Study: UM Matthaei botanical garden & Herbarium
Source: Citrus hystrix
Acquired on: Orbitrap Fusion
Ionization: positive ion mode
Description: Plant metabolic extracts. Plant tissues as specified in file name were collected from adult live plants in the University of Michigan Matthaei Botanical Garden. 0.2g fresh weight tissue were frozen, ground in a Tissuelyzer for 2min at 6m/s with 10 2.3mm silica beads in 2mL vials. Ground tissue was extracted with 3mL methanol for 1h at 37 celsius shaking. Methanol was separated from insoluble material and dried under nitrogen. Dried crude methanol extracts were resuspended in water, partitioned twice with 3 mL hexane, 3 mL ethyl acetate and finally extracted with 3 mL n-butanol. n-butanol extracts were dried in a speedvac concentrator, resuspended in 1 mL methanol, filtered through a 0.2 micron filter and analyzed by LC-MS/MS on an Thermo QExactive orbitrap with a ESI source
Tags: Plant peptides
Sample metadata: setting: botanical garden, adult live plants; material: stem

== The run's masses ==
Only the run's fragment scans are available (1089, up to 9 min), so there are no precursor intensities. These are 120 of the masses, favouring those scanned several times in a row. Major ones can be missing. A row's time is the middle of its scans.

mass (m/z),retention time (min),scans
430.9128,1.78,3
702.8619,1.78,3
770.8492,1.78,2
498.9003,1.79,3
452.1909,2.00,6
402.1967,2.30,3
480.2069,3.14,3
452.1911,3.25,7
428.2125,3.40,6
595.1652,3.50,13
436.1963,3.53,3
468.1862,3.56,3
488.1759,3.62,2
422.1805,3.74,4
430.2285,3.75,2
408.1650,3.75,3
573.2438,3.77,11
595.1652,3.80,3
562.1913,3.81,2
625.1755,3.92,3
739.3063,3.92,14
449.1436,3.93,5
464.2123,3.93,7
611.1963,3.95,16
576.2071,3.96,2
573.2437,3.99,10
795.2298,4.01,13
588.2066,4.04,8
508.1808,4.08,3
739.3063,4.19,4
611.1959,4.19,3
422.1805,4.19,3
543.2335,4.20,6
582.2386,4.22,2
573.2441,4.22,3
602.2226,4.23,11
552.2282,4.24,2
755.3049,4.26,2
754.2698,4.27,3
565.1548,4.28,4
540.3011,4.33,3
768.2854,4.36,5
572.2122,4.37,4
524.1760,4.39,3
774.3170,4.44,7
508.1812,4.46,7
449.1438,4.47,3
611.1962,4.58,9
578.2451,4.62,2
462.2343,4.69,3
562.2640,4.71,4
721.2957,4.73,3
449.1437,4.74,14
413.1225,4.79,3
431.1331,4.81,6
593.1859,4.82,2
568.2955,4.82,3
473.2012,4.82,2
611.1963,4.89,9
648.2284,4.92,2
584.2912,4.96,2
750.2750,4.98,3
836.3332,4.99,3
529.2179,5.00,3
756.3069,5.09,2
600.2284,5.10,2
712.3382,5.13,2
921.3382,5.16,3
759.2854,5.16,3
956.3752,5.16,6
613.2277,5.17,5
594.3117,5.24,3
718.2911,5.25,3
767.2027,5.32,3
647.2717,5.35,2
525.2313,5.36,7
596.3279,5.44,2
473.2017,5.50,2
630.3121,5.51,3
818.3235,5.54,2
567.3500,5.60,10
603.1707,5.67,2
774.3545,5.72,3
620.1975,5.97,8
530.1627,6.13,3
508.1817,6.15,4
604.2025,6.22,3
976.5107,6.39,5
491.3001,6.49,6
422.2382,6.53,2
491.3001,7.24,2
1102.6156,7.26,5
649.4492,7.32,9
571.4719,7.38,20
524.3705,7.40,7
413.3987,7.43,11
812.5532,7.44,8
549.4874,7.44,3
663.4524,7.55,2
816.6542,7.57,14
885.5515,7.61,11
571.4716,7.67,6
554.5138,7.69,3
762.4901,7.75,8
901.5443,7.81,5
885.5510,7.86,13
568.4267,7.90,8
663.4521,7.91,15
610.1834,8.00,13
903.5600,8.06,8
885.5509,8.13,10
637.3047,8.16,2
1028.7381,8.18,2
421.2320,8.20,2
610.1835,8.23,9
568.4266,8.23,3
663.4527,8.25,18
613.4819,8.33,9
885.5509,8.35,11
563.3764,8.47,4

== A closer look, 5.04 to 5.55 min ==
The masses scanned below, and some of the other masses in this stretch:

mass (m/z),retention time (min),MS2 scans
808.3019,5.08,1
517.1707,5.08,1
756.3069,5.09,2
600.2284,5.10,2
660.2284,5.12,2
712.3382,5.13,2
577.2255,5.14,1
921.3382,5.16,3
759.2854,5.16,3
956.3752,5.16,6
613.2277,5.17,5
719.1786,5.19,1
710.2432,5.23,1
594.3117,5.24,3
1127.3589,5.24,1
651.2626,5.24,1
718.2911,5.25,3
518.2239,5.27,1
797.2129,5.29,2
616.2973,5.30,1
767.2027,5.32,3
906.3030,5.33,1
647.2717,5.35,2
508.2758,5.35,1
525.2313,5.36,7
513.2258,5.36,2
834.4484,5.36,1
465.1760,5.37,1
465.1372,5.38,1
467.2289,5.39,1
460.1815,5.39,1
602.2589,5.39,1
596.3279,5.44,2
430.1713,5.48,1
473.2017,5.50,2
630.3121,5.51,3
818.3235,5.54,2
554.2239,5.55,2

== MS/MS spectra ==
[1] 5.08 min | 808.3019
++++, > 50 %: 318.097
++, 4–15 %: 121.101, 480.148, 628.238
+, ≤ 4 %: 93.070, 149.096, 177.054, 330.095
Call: Losses from the precursor: C6H12O6 to 628.238. By mass alone: 121.101 C9H13+. Formula: undetermined. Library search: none.

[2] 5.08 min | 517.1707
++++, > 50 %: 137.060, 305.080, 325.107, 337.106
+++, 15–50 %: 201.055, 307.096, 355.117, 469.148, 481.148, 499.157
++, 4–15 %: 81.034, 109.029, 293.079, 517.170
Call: Ion formula C26H29O11+; adduct and structure open. Estimated probability 0.99.
Peaks: 81.034 C5H5O+ | 109.029 C6H5O2+ | 137.060 C8H9O2+ | 201.055 C12H9O3+ | 305.080 C19H13O4+ | 307.096 C19H15O4+ | 325.107 C19H17O5+ | 337.106 C20H17O5+ | 355.117 C20H19O6+ | 469.148 C25H25O9+ loss of CH4O2 | 481.148 C26H25O9+ loss of 2 H2O | 517.170 C26H29O11+ precursor

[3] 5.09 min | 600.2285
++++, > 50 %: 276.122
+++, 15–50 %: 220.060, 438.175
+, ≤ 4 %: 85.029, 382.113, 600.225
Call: Ion C27H38NO14+, likely [M+H]+ of C27H37NO14; structure open. Estimated probability 0.94.
Peaks: 220.060 C11H10NO4+ | 276.122 C15H18NO4+ | 438.175 C21H28NO9+ | 600.225 C27H38NO14+ precursor

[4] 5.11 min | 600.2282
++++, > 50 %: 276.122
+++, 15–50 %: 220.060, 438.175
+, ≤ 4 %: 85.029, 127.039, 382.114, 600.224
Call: Ion formula C27H38NO14+; adduct and structure open. Estimated probability 1.00.
Peaks: 220.060 C11H10NO4+ | 276.122 C15H18NO4+ | 438.175 C21H28NO9+ | 600.224 C27H38NO14+ precursor

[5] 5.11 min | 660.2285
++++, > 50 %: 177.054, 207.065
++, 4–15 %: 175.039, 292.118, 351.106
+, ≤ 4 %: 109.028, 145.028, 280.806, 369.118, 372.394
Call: Ion formula C32H38NO14+; adduct and structure open. Estimated probability 0.95.
Peaks: 175.039 C10H7O3+ | 177.054 C10H9O3+ | 207.065 C11H11O4+ | 292.118 C15H18NO5+ | 351.106 C17H19O8+

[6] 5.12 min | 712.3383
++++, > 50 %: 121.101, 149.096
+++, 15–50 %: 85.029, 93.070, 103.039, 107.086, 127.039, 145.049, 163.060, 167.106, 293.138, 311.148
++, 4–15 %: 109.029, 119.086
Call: Ion C31H54NO17+, likely [M+NH4]+ of C31H50O17; structure open. Estimated probability 0.97.
Peaks: 85.029 C4H5O2+ | 93.070 C7H9+ | 103.039 C4H7O3+ | 107.086 C8H11+ | 109.029 C6H5O2+ | 119.086 C9H11+ | 121.101 C9H13+ | 127.039 C6H7O3+ | 145.049 C6H9O4+ | 149.096 C10H13O+ | 163.060 C6H11O5+ | 167.106 C10H15O2+ | 293.138 C16H21O5+ | 311.148 C16H23O6+

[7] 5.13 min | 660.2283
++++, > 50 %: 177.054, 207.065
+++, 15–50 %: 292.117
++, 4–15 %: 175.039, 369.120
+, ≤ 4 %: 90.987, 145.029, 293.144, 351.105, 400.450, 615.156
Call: Ion C32H38NO14+, likely [M+H]+ of C32H37NO14; structure open. Estimated probability 0.74.
Peaks: 175.039 C10H7O3+ | 177.054 C10H9O3+ | 207.065 C11H11O4+ | 292.117 C15H18NO5+

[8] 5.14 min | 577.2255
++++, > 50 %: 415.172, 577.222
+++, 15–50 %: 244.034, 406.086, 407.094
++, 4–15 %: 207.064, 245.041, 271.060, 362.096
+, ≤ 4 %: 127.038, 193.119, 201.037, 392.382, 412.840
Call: Ion C27H38NaO12+, likely [M+Na]+ of C27H38O12; structure open. Estimated probability 0.98.
Peaks: 207.064 C11H11O4+ | 244.034 C11H9NaO5+• | 245.041 C11H10NaO5+ | 271.060 C15H11O5+ | 406.086 C17H19NaO10+• | 407.094 C17H20NaO10+ | 415.172 C21H28NaO7+ | 577.222 C27H38NaO12+ precursor

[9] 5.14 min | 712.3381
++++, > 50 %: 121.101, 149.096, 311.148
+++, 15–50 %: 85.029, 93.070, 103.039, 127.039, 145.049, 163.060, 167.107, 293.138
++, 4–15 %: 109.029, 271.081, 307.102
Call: Ion C31H54NO17+, likely [M+NH4]+ of C31H50O17; structure open. Estimated probability 0.97.
Peaks: 85.029 C4H5O2+ | 93.070 C7H9+ | 103.039 C4H7O3+ | 109.029 C6H5O2+ | 121.101 C9H13+ | 127.039 C6H7O3+ | 145.049 C6H9O4+ | 149.096 C10H13O+ | 163.060 C6H11O5+ | 167.107 C10H15O2+ | 271.081 C12H15O7+ | 293.138 C16H21O5+ | 307.102 C12H19O9+ | 311.148 C16H23O6+

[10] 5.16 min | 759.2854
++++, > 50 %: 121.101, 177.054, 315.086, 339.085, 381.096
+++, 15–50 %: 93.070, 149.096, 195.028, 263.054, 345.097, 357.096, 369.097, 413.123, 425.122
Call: Best ion formula, uncertain: C38H47O16+. Estimated probability 0.78.
Peaks: 93.070 C7H9+ | 121.101 C9H13+ | 149.096 C10H13O+ | 177.054 C10H9O3+ | 195.028 C9H7O5+ | 263.054 C13H11O6+ | 315.086 C17H15O6+ | 339.085 C19H15O6+ | 345.097 C18H17O7+ | 357.096 C19H17O7+ | 369.097 C20H17O7+ | 381.096 C21H17O7+ | 413.123 C22H21O8+ | 425.122 C23H21O8+

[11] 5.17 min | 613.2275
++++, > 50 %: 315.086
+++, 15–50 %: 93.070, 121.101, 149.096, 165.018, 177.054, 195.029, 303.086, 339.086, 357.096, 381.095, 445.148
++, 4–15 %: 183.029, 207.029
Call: Ion C32H37O12+, likely [M+H]+ of C32H36O12; structure open. Estimated probability 0.85.
Peaks: 93.070 C7H9+ | 121.101 C9H13+ | 149.096 C10H13O+ | 165.018 C8H5O4+ | 177.054 C10H9O3+ | 183.029 C8H7O5+ | 195.029 C9H7O5+ | 207.029 C10H7O5+ | 303.086 C16H15O6+ | 315.086 C17H15O6+ | 339.086 C19H15O6+ | 357.096 C19H17O7+ | 445.148 C23H25O9+

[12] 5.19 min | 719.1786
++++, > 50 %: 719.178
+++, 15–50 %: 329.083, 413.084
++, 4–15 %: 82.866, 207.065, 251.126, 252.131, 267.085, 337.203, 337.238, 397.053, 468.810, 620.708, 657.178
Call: Ion formula C31H36NaO18+; adduct and structure open. Estimated probability 0.95.
Peaks: 207.065 C11H11O4+ | 329.083 C12H18NaO9+ | 397.053 C18H14NaO9+ | 413.084 C19H18NaO9+ | 657.178 C30H34NaO15+ loss of CH2O3 | 719.178 C31H36NaO18+ precursor

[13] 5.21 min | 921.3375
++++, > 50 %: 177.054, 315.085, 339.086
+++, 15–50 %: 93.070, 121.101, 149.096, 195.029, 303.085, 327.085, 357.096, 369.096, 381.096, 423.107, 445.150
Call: Best ion formula, uncertain: C44H57O21+. Another ion of the same compound would help confirm this. Estimated probability 0.63.
Peaks: 93.070 C7H9+ | 121.101 C9H13+ | 149.096 C10H13O+ | 177.054 C10H9O3+ | 195.029 C9H7O5+ | 303.085 C16H15O6+ | 315.085 C17H15O6+ | 327.085 C18H15O6+ | 339.086 C19H15O6+ | 357.096 C19H17O7+ | 369.096 C20H17O7+ | 381.096 C21H17O7+ | 423.107 C23H19O8+ | 445.150 C23H25O9+

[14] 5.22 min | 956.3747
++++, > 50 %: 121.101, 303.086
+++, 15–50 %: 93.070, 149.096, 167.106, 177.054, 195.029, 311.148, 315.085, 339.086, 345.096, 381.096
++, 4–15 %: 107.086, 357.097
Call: By mass alone: 149.096 C10H13O+, 121.101 C9H13+, 107.086 C8H11+, 93.070 C7H9+. Formula: undetermined. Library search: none.

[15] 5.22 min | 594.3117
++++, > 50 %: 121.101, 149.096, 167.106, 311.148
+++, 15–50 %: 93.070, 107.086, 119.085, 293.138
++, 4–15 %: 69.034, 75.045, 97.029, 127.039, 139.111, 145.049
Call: Best ion formula, uncertain: C27H48NO13+. Estimated probability 0.51.
Peaks: 69.034 C4H5O+ | 75.045 C3H7O2+ | 93.070 C7H9+ | 97.029 C5H5O2+ | 107.086 C8H11+ | 119.085 C9H11+ | 121.101 C9H13+ | 127.039 C6H7O3+ | 139.111 C9H15O+ | 145.049 C6H9O4+ | 149.096 C10H13O+ | 167.106 C10H15O2+ | 293.138 C16H21O5+ | 311.148 C16H23O6+

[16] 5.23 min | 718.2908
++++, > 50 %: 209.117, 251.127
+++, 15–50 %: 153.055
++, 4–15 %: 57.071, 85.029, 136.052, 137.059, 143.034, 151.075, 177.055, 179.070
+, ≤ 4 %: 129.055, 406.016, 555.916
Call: Ion C32H48NO17+, likely [M+NH4]+ of C32H44O17; structure open. Estimated probability 0.86.
Peaks: 57.071 C4H9+ | 85.029 C4H5O2+ | 137.059 C8H9O2+ | 143.034 C6H7O4+ | 151.075 C9H11O2+ | 153.055 C8H9O3+ | 177.055 C10H9O3+ | 179.070 C10H11O3+ | 209.117 C12H17O3+ | 251.127 C14H19O4+

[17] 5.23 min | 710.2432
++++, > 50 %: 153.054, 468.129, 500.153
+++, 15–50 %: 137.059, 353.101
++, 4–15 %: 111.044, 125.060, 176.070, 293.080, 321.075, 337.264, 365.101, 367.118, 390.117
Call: Formula candidates: C36H40NO14+ 0.60. If C36H40NO14+: fragment formulas: 500.153 C25H26NO10+, 468.129 C24H22NO9+, 390.117 C19H20NO8+, 367.118 C21H19O6+, 365.101 C21H17O6+, 353.101 C20H17O6+, 321.075 C19H13O5+, 293.080 C18H13O4+, 176.070 C10H10NO2+, 153.054 C8H9O3+, 137.059 C8H9O2+, 125.060 C7H9O2+, 111.044 C6H7O2+. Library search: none.

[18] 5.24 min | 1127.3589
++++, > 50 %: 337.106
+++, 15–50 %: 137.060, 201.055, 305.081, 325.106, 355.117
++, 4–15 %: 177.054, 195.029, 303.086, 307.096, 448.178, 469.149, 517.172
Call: Ion C52H64NaO26+, likely [2M+Na]+ of C26H32O13; structure open. Another ion of the same compound would help confirm this. Estimated probability 0.83.
Peaks: 137.060 C8H9O2+ | 177.054 C10H9O3+ | 195.029 C9H7O5+ | 201.055 C12H9O3+ | 303.086 C16H15O6+ | 305.081 C19H13O4+ | 307.096 C19H15O4+ | 325.106 C19H17O5+ | 337.106 C20H17O5+ | 355.117 C20H19O6+ | 469.149 C25H25O9+ | 517.172 C17H34NaO16+

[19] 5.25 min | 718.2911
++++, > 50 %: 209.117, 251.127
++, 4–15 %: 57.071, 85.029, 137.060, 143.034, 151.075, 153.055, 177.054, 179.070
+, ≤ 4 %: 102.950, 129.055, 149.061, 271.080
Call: Ion C32H48NO17+, likely [M+NH4]+ of C32H44O17; structure open. Estimated probability 0.86.
Peaks: 57.071 C4H9+ | 85.029 C4H5O2+ | 137.060 C8H9O2+ | 143.034 C6H7O4+ | 151.075 C9H11O2+ | 153.055 C8H9O3+ | 177.054 C10H9O3+ | 179.070 C10H11O3+ | 209.117 C12H17O3+ | 251.127 C14H19O4+

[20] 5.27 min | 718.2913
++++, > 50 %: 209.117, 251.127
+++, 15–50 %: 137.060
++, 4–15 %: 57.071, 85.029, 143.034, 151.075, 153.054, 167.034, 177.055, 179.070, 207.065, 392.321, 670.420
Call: Ion C32H48NO17+, likely [M+NH4]+ of C32H44O17; structure open. Estimated probability 0.85.
Peaks: 57.071 C4H9+ | 85.029 C4H5O2+ | 137.060 C8H9O2+ | 143.034 C6H7O4+ | 151.075 C9H11O2+ | 153.054 C8H9O3+ | 167.034 C8H7O4+ | 177.055 C10H9O3+ | 179.070 C10H11O3+ | 207.065 C11H11O4+ | 209.117 C12H17O3+ | 251.127 C14H19O4+

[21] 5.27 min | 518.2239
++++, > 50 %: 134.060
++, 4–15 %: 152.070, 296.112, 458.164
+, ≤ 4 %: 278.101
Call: Best ion formula, uncertain: C23H36NO12+. This scan alone may not settle the call. Estimated probability 0.67.
Peaks: 152.070 C8H10NO2+ | 296.112 C14H18NO6+ | 458.164 C20H28NO11+ loss of C3H8O

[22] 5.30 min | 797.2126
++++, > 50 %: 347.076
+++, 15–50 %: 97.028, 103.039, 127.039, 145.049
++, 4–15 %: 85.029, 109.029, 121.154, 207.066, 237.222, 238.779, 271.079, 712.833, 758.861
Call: Ion C35H41O21+, likely [M+H]+ of C35H40O21; structure open. Estimated probability 0.85.
Peaks: 85.029 C4H5O2+ | 97.028 C5H5O2+ | 103.039 C4H7O3+ | 109.029 C6H5O2+ | 127.039 C6H7O3+ | 145.049 C6H9O4+ | 207.066 C11H11O4+ | 237.222 C16H29O+ | 347.076 C17H15O8+

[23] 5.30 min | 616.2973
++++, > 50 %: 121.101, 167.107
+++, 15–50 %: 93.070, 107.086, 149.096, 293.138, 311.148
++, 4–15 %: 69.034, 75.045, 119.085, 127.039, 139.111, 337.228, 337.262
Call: Ion C29H46NO13+, likely [M+NH4]+ of C29H42O13; structure open. Estimated probability 0.99.
Peaks: 69.034 C4H5O+ | 75.045 C3H7O2+ | 93.070 C7H9+ | 107.086 C8H11+ | 119.085 C9H11+ | 121.101 C9H13+ | 127.039 C6H7O3+ | 139.111 C9H15O+ | 149.096 C10H13O+ | 167.107 C10H15O2+ | 293.138 C16H21O5+ | 311.148 C16H23O6+

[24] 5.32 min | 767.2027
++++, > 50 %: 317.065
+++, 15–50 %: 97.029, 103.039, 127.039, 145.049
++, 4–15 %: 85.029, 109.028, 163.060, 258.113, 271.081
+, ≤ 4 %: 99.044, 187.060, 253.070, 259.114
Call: Ion formula C34H39O20+; adduct and structure open. Estimated probability 0.98.
Peaks: 85.029 C4H5O2+ | 97.029 C5H5O2+ | 103.039 C4H7O3+ | 109.028 C6H5O2+ | 127.039 C6H7O3+ | 145.049 C6H9O4+ | 163.060 C6H11O5+ | 271.081 C12H15O7+ | 317.065 C16H13O7+

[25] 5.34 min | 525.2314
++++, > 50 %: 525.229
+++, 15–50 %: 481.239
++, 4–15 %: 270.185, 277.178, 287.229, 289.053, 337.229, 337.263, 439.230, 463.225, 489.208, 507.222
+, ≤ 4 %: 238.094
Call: Ion C24H38NaO11+, likely [M+Na]+ of C24H38O11; structure open. Estimated probability 0.93.
Peaks: 277.178 C15H26NaO3+ | 289.053 C9H14NaO9+ | 439.230 C21H36NaO8+ loss of C3H2O3 | 481.239 C23H38NaO9+ loss of CO2 | 525.229 C24H38NaO11+ precursor

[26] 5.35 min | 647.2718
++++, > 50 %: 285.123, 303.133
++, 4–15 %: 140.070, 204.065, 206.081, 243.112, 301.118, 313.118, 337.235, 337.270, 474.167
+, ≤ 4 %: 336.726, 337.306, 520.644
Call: By mass alone: 140.070 C7H10NO2+. Formula candidates: C37H40N2NaO7+ 0.14. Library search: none.

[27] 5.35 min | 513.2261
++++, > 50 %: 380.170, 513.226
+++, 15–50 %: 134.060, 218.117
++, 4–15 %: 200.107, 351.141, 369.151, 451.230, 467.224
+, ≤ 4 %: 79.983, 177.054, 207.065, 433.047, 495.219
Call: Formula candidates: C24H37N2O8S+ 0.55. If right, neutral C24H36N2O8S, [M+H]+. If C24H37N2O8S+: assigned product ions: 380.170 C19H26NO7+, 369.151 C22H25O3S+, 351.141 C22H23O2S+, 218.117 C13H16NO2+, 200.107 C13H14NO+, 134.060 C8H8NO+. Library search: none.

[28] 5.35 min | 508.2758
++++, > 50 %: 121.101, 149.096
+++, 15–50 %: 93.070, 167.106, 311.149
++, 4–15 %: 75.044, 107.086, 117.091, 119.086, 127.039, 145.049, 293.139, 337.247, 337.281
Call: By mass alone: 149.096 C10H13O+, 127.039 C6H7O3+, 121.101 C9H13+, 117.091 C6H13O2+, 107.086 C8H11+, 93.070 C7H9+, 75.044 C3H7O2+. Formula: undetermined. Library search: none.

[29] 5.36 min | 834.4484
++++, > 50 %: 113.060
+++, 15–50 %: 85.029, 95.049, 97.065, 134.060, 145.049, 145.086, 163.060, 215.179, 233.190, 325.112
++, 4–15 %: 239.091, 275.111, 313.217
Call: Ion C40H68NO17+, likely [M+NH4]+ of C40H64O17; structure open. Estimated probability 0.97.
Structure candidates for C40H64O17 [M+NH4]+, most likely first: COC1CC(OC2CCC3(C)C(=CCC4C3CCC3(C)C(C(=O)CO)CCC43O)C2)OC(C)C1OC1OC(COC2OC(CO)C(O)C(O)C2O)C(O)C(O)C1O (in silico): 9% | COC1CC(OC2CCC3(C)C(=CCC4C3CCC3(C)C(O)(C(C)=O)CCC43O)C2)OC(C)C1OC1OC(COC2OC(CO)C(O)C(O)C2O)C(O)C(O)C1O (in silico): 3% | not listed: 88%
Peaks: 85.029 C4H5O2+ | 95.049 C6H7O+ | 97.065 C6H9O+ | 113.060 C6H9O2+ | 145.049 C6H9O4+ | 145.086 C7H13O3+ | 163.060 C6H11O5+ | 215.179 C16H23+ | 233.190 C16H25O+ | 239.091 C12H15O5+ | 325.112 C12H21O10+

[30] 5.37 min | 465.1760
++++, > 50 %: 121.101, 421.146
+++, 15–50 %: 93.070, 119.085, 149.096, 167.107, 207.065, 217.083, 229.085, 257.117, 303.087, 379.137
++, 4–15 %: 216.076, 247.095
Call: Best ion formula, uncertain: C23H29O10+. This scan alone may not settle the call. Estimated probability 0.84.
Peaks: 93.070 C7H9+ | 119.085 C9H11+ | 121.101 C9H13+ | 149.096 C10H13O+ | 167.107 C10H15O2+ | 207.065 C11H11O4+ | 229.085 C14H13O3+ | 247.095 C14H15O4+ | 257.117 C16H17O3+ | 303.087 C16H15O6+

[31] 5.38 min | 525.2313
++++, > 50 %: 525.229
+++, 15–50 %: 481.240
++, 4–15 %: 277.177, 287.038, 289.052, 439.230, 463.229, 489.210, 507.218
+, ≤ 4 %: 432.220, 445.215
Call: Ion C24H38NaO11+, likely [M+Na]+ of C24H38O11; structure open. Estimated probability 0.97.
Peaks: 277.177 C15H26NaO3+ | 287.038 C9H12NaO9+ | 289.052 C9H14NaO9+ | 439.230 C21H36NaO8+ loss of C3H2O3 | 463.229 C23H36NaO8+ loss of CH2O3 | 481.240 C23H38NaO9+ loss of CO2 | 507.218 C24H36NaO10+ loss of H2O | 525.229 C24H38NaO11+ precursor

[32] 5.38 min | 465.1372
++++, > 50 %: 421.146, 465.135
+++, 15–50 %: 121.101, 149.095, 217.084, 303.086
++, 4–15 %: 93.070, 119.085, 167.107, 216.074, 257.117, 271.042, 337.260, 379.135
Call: Ion C20H26NaO11+, likely [M+Na]+ of C20H26O11; structure open. This scan alone may not settle the call. Estimated probability 0.87.
Structure candidates for C20H26O11 [M+Na]+, most likely first: CC=Cc1cc(OC)c(OC2OC(COC(=O)CC(=O)O)C(O)C(O)C2O)c(OC)c1 (in silico): 14% | not listed: 86%
Peaks: 93.070 C7H9+ | 119.085 C9H11+ | 121.101 C9H13+ | 149.095 C10H13O+ | 167.107 C10H15O2+ | 217.084 C11H14NaO3+ | 257.117 C16H17O3+ | 271.042 C9H12NaO8+ | 303.086 C16H15O6+ | 379.135 C17H24NaO8+ loss of C3H2O3 | 421.146 C19H26NaO9+ loss of CO2 | 465.135 C20H26NaO11+ precursor

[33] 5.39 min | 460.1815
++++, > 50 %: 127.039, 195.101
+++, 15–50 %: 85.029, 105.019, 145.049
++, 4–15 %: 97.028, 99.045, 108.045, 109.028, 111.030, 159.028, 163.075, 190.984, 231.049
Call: Comes out with scan 32, and together they fit one molecule, C20H26O11, as [M+Na]+ there and [M+NH4]+ here. So this ion is probably C20H30NO11+.
Structure candidates for C20H26O11 [M+NH4]+, most likely first: C=CCc1cc(OC)c(OC2OC(COC(=O)CC(=O)O)C(O)C(O)C2O)c(OC)c1 (in silico): 11% | not listed: 89%
Peaks: 85.029 C4H5O2+ | 97.028 C5H5O2+ | 99.045 C5H7O2+ | 105.019 C3H5O4+ | 109.028 C6H5O2+ | 127.039 C6H7O3+ | 145.049 C6H9O4+ | 159.028 C6H7O5+ | 163.075 C10H11O2+ | 195.101 C11H15O3+ | 231.049 C9H11O7+

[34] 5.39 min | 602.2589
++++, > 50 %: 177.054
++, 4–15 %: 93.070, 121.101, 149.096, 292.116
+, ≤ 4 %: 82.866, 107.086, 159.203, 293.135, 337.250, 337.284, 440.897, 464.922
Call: Best ion formula, uncertain: C31H40NO11+. Estimated probability 0.78.
Peaks: 93.070 C7H9+ | 121.101 C9H13+ | 149.096 C10H13O+ | 177.054 C10H9O3+

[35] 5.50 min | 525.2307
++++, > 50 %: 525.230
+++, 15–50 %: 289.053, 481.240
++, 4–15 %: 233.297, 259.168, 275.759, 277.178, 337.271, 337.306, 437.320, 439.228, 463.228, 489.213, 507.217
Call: Ion C24H38NaO11+, likely [M+Na]+ of C24H38O11; structure open. Estimated probability 0.93.
Peaks: 259.168 C17H23O2+ | 289.053 C9H14NaO9+ | 463.228 C23H36NaO8+ loss of CH2O3 | 481.240 C23H38NaO9+ loss of CO2 | 525.230 C24H38NaO11+ precursor

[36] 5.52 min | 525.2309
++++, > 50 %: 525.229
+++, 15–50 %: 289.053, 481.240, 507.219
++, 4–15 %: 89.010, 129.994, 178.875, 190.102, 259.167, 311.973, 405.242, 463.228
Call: Ion C24H38NaO11+, likely [M+Na]+ of C24H38O11; structure open. Estimated probability 0.92.
Peaks: 259.167 C15H24NaO2+ | 289.053 C9H14NaO9+ | 463.228 C23H36NaO8+ loss of CH2O3 | 481.240 C23H38NaO9+ loss of CO2 | 507.219 C24H36NaO10+ loss of H2O | 525.229 C24H38NaO11+ precursor

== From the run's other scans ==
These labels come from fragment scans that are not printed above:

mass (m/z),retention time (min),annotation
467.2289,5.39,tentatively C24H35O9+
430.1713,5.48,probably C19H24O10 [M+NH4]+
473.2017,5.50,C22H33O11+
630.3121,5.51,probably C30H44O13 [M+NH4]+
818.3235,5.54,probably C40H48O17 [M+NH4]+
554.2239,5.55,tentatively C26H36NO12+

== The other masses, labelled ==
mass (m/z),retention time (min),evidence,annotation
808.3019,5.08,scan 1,not assigned
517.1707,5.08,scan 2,C26H29O11+
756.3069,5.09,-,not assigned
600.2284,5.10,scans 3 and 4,probably C27H37NO14 [M+H]+
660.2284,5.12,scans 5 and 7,probably C32H37NO14 [M+H]+
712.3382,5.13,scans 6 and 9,probably C31H50O17 [M+NH4]+
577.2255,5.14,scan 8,probably C27H38O12 [M+Na]+
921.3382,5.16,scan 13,tentatively C44H57O21+
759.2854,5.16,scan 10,tentatively C38H47O16+
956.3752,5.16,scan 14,not assigned
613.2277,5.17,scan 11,probably C32H36O12 [M+H]+
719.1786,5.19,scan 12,C31H36NaO18+
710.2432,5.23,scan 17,not assigned
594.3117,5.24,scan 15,tentatively C27H48NO13+
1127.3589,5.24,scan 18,probably C26H32O13 [2M+Na]+
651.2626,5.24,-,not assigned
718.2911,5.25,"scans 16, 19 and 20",probably C32H44O17 [M+NH4]+
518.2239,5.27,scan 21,tentatively C23H36NO12+
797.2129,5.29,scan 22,probably C35H40O21 [M+H]+
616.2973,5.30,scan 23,probably C29H42O13 [M+NH4]+
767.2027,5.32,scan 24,C34H39O20+
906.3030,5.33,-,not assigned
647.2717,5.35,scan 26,not assigned
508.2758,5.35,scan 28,not assigned
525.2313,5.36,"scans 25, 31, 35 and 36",probably C24H38O11 [M+Na]+
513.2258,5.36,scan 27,not assigned
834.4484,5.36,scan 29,probably C40H64O17 [M+NH4]+
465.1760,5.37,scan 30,tentatively C23H29O10+
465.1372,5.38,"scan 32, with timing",probably [M+Na]+ of the molecule that gives 460.1815 (C20H26O11)
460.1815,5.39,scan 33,probably C20H26O11 [M+NH4]+
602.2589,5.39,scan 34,tentatively C31H40NO11+
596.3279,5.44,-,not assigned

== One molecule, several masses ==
- At 5.39 min, 2 masses probably come from one molecule, C20H26O11: 460.1815 [M+NH4]+ and 465.1372 [M+Na]+.